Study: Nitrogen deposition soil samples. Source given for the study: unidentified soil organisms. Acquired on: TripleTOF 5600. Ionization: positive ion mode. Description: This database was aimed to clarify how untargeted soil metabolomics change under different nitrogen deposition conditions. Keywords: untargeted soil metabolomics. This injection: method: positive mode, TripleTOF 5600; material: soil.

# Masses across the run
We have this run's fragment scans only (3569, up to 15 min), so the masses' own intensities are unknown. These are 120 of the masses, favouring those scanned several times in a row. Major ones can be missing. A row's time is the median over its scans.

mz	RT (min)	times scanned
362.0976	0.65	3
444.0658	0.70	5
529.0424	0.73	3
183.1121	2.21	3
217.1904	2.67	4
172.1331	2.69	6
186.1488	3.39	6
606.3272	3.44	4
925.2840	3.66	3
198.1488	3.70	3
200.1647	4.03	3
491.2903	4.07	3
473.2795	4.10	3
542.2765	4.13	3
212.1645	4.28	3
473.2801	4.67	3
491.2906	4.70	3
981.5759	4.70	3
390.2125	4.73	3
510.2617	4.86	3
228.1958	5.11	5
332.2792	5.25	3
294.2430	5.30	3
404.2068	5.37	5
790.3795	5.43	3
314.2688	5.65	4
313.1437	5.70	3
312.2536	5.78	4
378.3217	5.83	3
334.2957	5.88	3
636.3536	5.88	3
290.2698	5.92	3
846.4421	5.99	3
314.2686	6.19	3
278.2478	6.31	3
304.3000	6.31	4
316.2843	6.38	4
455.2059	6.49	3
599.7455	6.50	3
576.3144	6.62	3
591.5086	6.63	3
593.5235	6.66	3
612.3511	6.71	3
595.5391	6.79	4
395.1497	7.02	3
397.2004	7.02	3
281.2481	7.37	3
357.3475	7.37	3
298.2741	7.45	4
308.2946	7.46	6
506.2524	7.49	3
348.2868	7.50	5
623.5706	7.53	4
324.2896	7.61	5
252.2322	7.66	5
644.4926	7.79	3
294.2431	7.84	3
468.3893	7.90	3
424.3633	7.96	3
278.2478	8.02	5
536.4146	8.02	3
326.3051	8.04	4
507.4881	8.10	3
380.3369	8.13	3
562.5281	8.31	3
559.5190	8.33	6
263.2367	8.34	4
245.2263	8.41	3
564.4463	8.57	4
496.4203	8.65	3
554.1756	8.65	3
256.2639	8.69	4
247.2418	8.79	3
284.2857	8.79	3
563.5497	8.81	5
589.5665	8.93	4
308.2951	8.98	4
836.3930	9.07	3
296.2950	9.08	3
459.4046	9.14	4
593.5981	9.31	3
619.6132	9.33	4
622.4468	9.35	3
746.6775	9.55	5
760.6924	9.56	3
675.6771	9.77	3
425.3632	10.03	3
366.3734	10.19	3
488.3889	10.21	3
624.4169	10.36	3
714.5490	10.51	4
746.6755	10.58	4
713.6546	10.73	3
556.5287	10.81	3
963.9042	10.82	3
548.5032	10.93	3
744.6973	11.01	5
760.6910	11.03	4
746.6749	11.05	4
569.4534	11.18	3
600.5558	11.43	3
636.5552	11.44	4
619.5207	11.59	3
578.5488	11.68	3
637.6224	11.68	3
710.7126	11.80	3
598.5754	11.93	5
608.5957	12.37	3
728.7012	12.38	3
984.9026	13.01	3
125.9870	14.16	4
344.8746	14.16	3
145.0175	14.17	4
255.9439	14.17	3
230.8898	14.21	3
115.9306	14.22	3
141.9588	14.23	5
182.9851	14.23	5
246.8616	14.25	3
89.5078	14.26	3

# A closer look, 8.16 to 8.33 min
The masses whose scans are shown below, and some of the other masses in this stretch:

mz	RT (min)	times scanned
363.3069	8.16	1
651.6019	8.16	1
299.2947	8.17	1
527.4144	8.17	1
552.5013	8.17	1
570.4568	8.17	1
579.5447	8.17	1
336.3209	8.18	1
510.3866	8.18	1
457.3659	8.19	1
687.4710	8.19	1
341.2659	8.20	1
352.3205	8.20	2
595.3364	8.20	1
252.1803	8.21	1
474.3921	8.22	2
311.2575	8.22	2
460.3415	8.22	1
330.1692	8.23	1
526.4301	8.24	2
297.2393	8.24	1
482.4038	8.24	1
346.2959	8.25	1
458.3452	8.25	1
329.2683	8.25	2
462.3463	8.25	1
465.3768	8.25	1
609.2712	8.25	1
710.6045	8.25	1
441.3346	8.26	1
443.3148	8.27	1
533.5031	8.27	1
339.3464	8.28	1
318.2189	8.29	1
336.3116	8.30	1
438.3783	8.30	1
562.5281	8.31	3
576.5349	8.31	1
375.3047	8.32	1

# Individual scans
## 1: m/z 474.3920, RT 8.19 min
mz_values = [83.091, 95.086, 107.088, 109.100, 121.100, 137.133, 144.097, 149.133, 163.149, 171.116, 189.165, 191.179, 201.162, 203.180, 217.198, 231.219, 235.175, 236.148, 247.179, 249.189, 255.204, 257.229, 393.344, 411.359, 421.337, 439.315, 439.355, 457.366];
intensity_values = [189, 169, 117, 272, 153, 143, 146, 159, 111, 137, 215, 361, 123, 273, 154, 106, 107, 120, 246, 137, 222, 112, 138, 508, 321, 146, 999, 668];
Ion formula C30H52NO3+; adduct and structure open.
Possible structures for C30H48O3 [M+NH4]+ (probability):
Betulinic Acid, C=C(C)C1CCC2(C(=O)O)CCC3(C)C(CCC4C5(C)CCC(O)C(C)(C)C5CCC43C)C12, p=10%
Ursolic acid, CC1CCC2(C(=O)O)CCC3(C)C(=CCC4C5(C)CCC(O)C(C)(C)C5CCC43C)C2C1C, p=6%
something else, p=84%
Fragment ions:
457.366 C30H49O3+ (loss of NH3)
439.355 C30H47O2+ (loss of H2O + NH3)
411.359 C29H47O+ (loss of CH5NO2)
203.180 C15H23+
201.162 C15H21+
191.179 C14H23+
189.165 C14H21+
171.116 C13H15+
163.149 C12H19+
149.133 C11H17+
137.133 C10H17+
121.100 C9H13+
109.100 C8H13+
95.086 C7H11+

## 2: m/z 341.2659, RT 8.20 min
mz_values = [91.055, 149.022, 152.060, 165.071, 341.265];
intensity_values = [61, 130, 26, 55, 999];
Ion formula C18H38NaO4+; adduct and structure open. Another ion of the same compound would help confirm this.

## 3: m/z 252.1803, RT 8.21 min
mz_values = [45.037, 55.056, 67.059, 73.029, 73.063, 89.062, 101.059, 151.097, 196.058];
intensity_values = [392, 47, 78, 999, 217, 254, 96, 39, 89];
Tentatively 2-[2-(2-butoxyethoxy)ethoxy]ethyl formate, CCCCOCCOCCOCCOC=O (C11H22O5, [M+NH4]+).
Possible structures for C11H22O5 [M+NH4]+ (probability):
2-[2-(2-butoxyethoxy)ethoxy]ethyl formate, CCCCOCCOCCOCCOC=O, p=56%
something else, p=44%
Fragment ions:
101.059 C5H9O2+
73.063 C4H9O+ (loss of C7H17NO4)
73.029 C3H5O2+

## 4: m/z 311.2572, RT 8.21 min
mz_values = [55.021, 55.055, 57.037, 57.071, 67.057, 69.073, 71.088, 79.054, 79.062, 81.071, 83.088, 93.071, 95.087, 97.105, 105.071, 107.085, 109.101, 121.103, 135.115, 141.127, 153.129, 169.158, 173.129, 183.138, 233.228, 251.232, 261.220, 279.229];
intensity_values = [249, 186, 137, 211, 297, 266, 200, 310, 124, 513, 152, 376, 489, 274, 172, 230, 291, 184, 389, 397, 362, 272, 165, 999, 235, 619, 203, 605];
Ion C19H35O3+, likely [M+H]+ of C19H34O3; structure open.
Fragment ions:
279.229 C18H31O2+ (loss of CH4O)
261.220 C18H29O+
233.228 C17H29+ (loss of C2H6O3)
183.138 C11H19O2+ (loss of C8H16O)
169.158 C11H21O+ (loss of C8H14O2)
153.129 C10H17O+ (loss of C9H18O2)
141.127 C9H17O+ (loss of C10H18O2)
109.101 C8H13+
107.085 C8H11+
105.071 C8H9+
95.087 C7H11+
93.071 C7H9+
81.071 C6H9+
79.054 C6H7+
57.071 C4H9+
55.055 C4H7+

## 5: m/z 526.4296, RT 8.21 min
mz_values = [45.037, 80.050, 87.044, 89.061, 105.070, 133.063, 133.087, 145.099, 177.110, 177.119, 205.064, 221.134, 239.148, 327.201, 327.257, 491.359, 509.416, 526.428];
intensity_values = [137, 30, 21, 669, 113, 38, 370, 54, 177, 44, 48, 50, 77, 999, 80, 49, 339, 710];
Ion C27H60NO8+, likely [M+NH4]+ of C27H56O8; structure open.
Fragment ions:
526.428 C27H60NO8+ precursor
327.201 C14H31O8+ (loss of C13H29N)
239.148 C10H23O6+
145.099 C11H13+
105.070 C8H9+

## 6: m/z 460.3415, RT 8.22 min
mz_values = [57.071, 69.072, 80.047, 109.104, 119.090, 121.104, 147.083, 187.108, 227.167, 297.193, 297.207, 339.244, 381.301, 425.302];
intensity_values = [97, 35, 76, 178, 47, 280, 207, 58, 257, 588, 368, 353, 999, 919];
Best ion formula, uncertain: C28H46NO4+.
Fragment ions:
425.302 C28H41O3+ (loss of H2O + NH3)
381.301 C23H41O4+ (loss of C5H5N)
297.207 C17H29O4+ (loss of C11H17N)
57.071 C4H9+

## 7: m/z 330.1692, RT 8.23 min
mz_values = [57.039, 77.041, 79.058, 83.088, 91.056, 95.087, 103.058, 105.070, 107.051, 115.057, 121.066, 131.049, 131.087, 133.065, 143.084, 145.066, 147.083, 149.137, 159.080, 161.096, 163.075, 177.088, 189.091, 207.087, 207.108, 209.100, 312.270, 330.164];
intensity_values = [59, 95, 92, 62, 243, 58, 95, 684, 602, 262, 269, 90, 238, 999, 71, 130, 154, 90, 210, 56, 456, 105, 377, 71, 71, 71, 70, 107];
[M+NH4]+ of C19H20O4; a weak lead is c1cc(OCC2CO2)ccc1Cc1ccc(OCC2CO2)cc1 or something close to it.
Possible structures for C19H20O4 [M+NH4]+ (probability):
c1cc(OCC2CO2)ccc1Cc1ccc(OCC2CO2)cc1, p=30%
c1ccc(OCC2CO2)c(Cc2ccccc2OCC2CO2)c1, p=12%
c1ccc(OCC2CO2)c(Cc2ccc(OCC3CO3)cc2)c1, p=7%
something else, p=51%
Fragment ions:
189.091 C12H13O2+ (loss of C7H11NO2)
163.075 C10H11O2+ (loss of C9H13NO2)
161.096 C11H13O+ (loss of C8H11NO3)
159.080 C11H11O+ (loss of C8H13NO3)
145.066 C10H9O+ (loss of C9H15NO3)
143.084 C11H11+ (loss of C8H13NO4)
133.065 C9H9O+ (loss of C10H15NO3)
131.049 C9H7O+ (loss of C10H17NO3)
121.066 C8H9O+
107.051 C7H7O+
105.070 C8H9+
95.087 C7H11+

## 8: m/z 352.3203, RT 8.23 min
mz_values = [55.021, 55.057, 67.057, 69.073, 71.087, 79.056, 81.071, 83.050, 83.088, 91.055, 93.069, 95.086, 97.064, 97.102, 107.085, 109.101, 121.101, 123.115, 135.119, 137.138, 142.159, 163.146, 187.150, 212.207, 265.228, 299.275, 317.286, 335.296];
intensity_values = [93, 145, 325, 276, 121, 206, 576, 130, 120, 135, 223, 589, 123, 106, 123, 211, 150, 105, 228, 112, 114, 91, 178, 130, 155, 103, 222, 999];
Ion C22H42NO2+, likely [M+NH4]+ of C22H38O2; structure open.
Fragment ions:
335.296 C22H39O2+ (loss of NH3)
317.286 C22H37O+ (loss of H2O + NH3)
299.275 C22H35+ (loss of 2 H2O + NH3)
163.146 C12H19+ (loss of C10H23NO2)
121.101 C9H13+
109.101 C8H13+
107.085 C8H11+
97.102 C7H13+
97.064 C6H9O+
95.086 C7H11+
93.069 C7H9+
91.055 C7H7+
83.050 C5H7O+
81.071 C6H9+
79.056 C6H7+
71.087 C5H11+

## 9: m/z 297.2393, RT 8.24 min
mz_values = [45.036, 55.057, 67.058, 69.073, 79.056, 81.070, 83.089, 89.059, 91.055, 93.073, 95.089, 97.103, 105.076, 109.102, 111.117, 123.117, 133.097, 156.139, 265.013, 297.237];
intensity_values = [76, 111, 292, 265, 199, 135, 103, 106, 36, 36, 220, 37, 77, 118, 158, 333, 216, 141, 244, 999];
By mass alone: 111.117 C8H15+, 109.102 C8H13+, 89.059 C4H9O2+, 79.056 C6H7+.

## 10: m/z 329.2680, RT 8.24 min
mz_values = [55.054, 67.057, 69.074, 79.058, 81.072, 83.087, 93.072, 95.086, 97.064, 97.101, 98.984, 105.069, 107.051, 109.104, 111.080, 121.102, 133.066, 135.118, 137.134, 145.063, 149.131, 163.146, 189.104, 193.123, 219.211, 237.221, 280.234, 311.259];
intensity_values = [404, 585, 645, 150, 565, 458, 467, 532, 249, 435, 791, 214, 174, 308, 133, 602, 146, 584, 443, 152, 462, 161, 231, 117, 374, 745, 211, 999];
Likely the lipid MG 16:1 (C19H36O4, [M+H]+).
Fragment ions:
311.259 C19H35O3+ (loss of H2O)
237.221 C16H29O+ (loss of C3H8O3)
219.211 C16H27+
163.146 C12H19+
149.131 C11H17+
121.102 C9H13+
111.080 C7H11O+
105.069 C8H9+
97.101 C7H13+
97.064 C6H9O+
95.086 C7H11+
83.087 C6H11+
55.054 C4H7+

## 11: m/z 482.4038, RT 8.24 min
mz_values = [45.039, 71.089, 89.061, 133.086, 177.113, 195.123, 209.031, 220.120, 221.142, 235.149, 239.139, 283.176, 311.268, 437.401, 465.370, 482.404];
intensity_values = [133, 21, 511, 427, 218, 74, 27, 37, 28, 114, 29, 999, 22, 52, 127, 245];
Ion C25H56NO7+, likely [M+NH4]+ of C25H52O7; structure open.
Possible structures for C25H52O7 [M+NH4]+ (probability):
CCCCCCCCCCCCCOCCOCCOCCOCCOCCOCCO, p=13%
CCCCCCCCCCCC(C)OCCOCCOCCOCCOCCOCCO (in silico), p=7%
something else, p=80%
Fragment ions:
482.404 C25H56NO7+ precursor
283.176 C12H27O7+ (loss of C13H29N)
195.123 C8H19O5+

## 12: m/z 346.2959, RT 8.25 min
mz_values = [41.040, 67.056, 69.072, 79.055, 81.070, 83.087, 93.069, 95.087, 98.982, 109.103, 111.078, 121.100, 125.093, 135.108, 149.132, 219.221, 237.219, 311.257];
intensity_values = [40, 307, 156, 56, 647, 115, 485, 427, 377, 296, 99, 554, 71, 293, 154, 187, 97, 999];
Appears at about the same time as scan 10, and the two masses fit one molecule, C19H36O4, as [M+H]+ there and [M+NH4]+ here. That would make the ion C19H40NO4+.
Fragment ions:
311.257 C19H35O3+ (loss of H2O + NH3)
237.219 C16H29O+
149.132 C11H17+
121.100 C9H13+
95.087 C7H11+
93.069 C7H9+
83.087 C6H11+
81.070 C6H9+
79.055 C6H7+
67.056 C5H7+
41.040 C3H5+

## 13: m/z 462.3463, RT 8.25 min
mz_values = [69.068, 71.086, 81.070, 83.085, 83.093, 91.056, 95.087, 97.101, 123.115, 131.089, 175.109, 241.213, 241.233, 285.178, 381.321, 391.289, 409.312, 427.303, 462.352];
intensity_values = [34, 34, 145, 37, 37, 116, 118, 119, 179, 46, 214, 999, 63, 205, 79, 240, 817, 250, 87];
By mass alone: 97.101 C7H13+, 95.087 C7H11+, 81.070 C6H9+.

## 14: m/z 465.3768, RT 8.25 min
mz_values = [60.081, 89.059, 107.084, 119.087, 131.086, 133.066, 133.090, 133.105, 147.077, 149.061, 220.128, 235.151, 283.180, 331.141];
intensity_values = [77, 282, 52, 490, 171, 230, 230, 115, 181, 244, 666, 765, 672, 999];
Elutes with scan 11, and the two masses fit one molecule, C25H52O7, as [M+NH4]+ there and [M+H]+ here. The ion is then C25H53O7+.

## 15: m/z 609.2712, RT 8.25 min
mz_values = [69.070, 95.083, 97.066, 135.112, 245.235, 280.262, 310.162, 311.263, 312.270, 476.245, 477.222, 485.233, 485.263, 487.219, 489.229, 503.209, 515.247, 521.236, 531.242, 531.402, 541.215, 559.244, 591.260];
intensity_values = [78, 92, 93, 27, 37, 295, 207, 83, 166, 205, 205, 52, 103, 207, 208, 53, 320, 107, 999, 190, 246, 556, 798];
Best ion formula, uncertain: C35H37N4O6+.
Fragment ions:
591.260 C35H35N4O5+ (loss of H2O)
531.242 C33H31N4O3+ (loss of C2H6O3)
503.209 C31H27N4O3+ (loss of C4H10O3)
487.219 C29H31N2O5+ (loss of C6H6N2O)
477.222 C29H33O6+ (loss of C6H4N4)
476.245 C29H34NO5+ (loss of C6H3N3O)
310.162 C16H24NO5+
97.066 C6H9O+
69.070 C5H9+

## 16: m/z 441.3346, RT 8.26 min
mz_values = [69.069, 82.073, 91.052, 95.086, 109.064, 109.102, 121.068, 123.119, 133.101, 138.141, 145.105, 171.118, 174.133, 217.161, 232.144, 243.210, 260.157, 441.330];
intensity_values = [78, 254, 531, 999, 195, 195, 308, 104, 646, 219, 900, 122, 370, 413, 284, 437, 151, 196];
By mass alone: 109.102 C8H13+, 95.086 C7H11+, 69.069 C5H9+.

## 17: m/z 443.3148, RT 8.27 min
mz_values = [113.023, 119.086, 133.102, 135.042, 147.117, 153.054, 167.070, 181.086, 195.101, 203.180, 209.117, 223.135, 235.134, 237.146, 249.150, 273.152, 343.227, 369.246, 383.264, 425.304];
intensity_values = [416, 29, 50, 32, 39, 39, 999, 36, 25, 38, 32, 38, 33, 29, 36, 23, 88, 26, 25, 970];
Mass differences fit H2O to 425.304. Ranked ion formulas (unconfirmed): C28H43O4+, score 0.79; C23H43N2O6+, score 0.11; C26H44NaO4+, score 0.08. If C28H43O4+: assigned ions: 425.304 C28H41O3+, 343.227 C22H31O3+, 167.070 C9H11O3+, 133.102 C10H13+, 113.023 C5H5O3+.

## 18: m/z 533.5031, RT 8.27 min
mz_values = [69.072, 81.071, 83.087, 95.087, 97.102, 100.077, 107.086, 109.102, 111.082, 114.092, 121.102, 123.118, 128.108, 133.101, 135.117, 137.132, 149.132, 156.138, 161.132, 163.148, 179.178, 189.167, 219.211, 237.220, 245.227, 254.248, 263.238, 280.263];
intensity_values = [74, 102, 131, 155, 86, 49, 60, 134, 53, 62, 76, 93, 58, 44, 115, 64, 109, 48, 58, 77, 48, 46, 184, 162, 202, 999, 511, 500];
Ranked ion formulas (unconfirmed): C34H65N2O2+, score 0.51. If C34H65N2O2+: fragments: 280.263 C18H34NO+, 263.238 C18H31O+, 254.248 C16H32NO+, 245.227 C18H29+, 237.220 C16H29O+, 219.211 C16H27+, 179.178 C13H23+, 163.148 C12H19+, 161.132 C12H17+, 156.138 C9H18NO+, 149.132 C11H17+, 137.132 C10H17+, 135.117 C10H15+, 133.101 C10H13+, 128.108 C7H14NO+, 123.118 C9H15+, 121.102 C9H13+, 114.092 C6H12NO+, 111.082 C7H11O+, 109.102 C8H13+, 107.086 C8H11+, 100.077 C5H10NO+, 97.102 C7H13+, 95.087 C7H11+, 83.087 C6H11+, 81.071 C6H9+.

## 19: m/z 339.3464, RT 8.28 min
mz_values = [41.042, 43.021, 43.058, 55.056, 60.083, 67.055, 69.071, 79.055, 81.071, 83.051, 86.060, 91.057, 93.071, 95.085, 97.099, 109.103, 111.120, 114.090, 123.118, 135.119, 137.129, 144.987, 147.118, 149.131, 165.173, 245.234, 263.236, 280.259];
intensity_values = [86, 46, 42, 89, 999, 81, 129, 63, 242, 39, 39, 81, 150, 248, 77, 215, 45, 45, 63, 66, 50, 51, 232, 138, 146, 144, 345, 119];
By mass alone: 123.118 C9H15+, 97.099 C7H13+, 93.071 C7H9+, 81.071 C6H9+, 79.055 C6H7+, 69.071 C5H9+, 67.055 C5H7+, 55.056 C4H7+.

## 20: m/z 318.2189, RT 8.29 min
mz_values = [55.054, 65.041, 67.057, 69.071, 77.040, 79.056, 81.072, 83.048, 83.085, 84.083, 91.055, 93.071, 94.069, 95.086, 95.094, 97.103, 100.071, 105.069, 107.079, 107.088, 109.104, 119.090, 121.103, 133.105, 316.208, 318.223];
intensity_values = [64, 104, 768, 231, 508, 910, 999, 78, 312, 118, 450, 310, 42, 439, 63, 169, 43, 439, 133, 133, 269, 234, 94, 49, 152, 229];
Ion formula C18H33KNO+; adduct and structure open. Another ion of the same compound would help confirm this. Much of the strong signal is not assigned to this ion.

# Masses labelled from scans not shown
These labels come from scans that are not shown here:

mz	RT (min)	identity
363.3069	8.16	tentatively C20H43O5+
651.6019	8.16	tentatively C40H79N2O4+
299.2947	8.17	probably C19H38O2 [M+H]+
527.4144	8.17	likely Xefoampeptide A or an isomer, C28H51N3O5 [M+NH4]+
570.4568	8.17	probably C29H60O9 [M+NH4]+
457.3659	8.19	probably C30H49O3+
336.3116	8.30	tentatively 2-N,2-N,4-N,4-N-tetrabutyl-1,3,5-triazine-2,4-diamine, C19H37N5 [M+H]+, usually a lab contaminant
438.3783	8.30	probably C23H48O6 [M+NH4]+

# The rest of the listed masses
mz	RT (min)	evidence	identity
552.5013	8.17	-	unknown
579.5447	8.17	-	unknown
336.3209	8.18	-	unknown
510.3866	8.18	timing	probably [M+H]+ of the molecule that gives 527.4144 (likely Xefoampeptide A or an isomer)
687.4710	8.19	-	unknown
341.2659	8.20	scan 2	probably C18H38NaO4+
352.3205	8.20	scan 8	probably C22H38O2 [M+NH4]+
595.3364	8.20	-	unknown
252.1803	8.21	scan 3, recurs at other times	tentatively 2-[2-(2-butoxyethoxy)ethoxy]ethyl formate, C11H22O5 [M+NH4]+, usually a lab contaminant (perhaps background, or a peak's tail)
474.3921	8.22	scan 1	C30H52NO3+
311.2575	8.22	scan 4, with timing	probably [M+H-H2O]+ of the molecule that gives 329.2683 (likely MG 16:1)
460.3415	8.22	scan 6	tentatively C28H46NO4+
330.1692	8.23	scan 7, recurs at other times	tentatively c1cc(OCC2CO2)ccc1Cc1ccc(OCC2CO2)cc1 or an isomer, C19H20O4 [M+NH4]+, usually a lab contaminant (perhaps background, or a peak's tail)
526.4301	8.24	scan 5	probably C27H56O8 [M+NH4]+
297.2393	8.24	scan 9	unknown
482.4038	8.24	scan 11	probably C25H52O7 [M+NH4]+
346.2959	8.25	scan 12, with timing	probably [M+NH4]+ of the molecule that gives 329.2683 (likely MG 16:1)
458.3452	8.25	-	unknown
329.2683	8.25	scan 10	likely MG 16:1, C19H36O4 [M+H]+
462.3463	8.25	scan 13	unknown
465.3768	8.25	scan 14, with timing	probably [M+H]+ of the molecule that gives 482.4038 (C25H52O7)
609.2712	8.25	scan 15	tentatively C35H37N4O6+
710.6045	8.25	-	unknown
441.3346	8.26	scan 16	unknown
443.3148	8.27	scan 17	unknown
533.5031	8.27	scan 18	unknown
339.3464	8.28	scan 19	unknown
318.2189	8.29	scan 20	probably C18H33KNO+ (the spectrum may be mixed)
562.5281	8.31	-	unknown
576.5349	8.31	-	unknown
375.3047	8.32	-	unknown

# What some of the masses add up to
- At 8.17 min, 2 masses probably come from one molecule, likely Xefoampeptide A or an isomer (C28H51N3O5): 527.4144 [M+NH4]+ and 510.3866 [M+H]+.
- At 8.24 min, 2 masses probably come from one molecule, C25H52O7: 482.4038 [M+NH4]+ and 465.3768 [M+H]+.
- At 8.25 min, 3 masses probably come from one molecule, likely MG 16:1 (C19H36O4): 329.2683 [M+H]+, 346.2959 [M+NH4]+ and 311.2575 [M+H-H2O]+.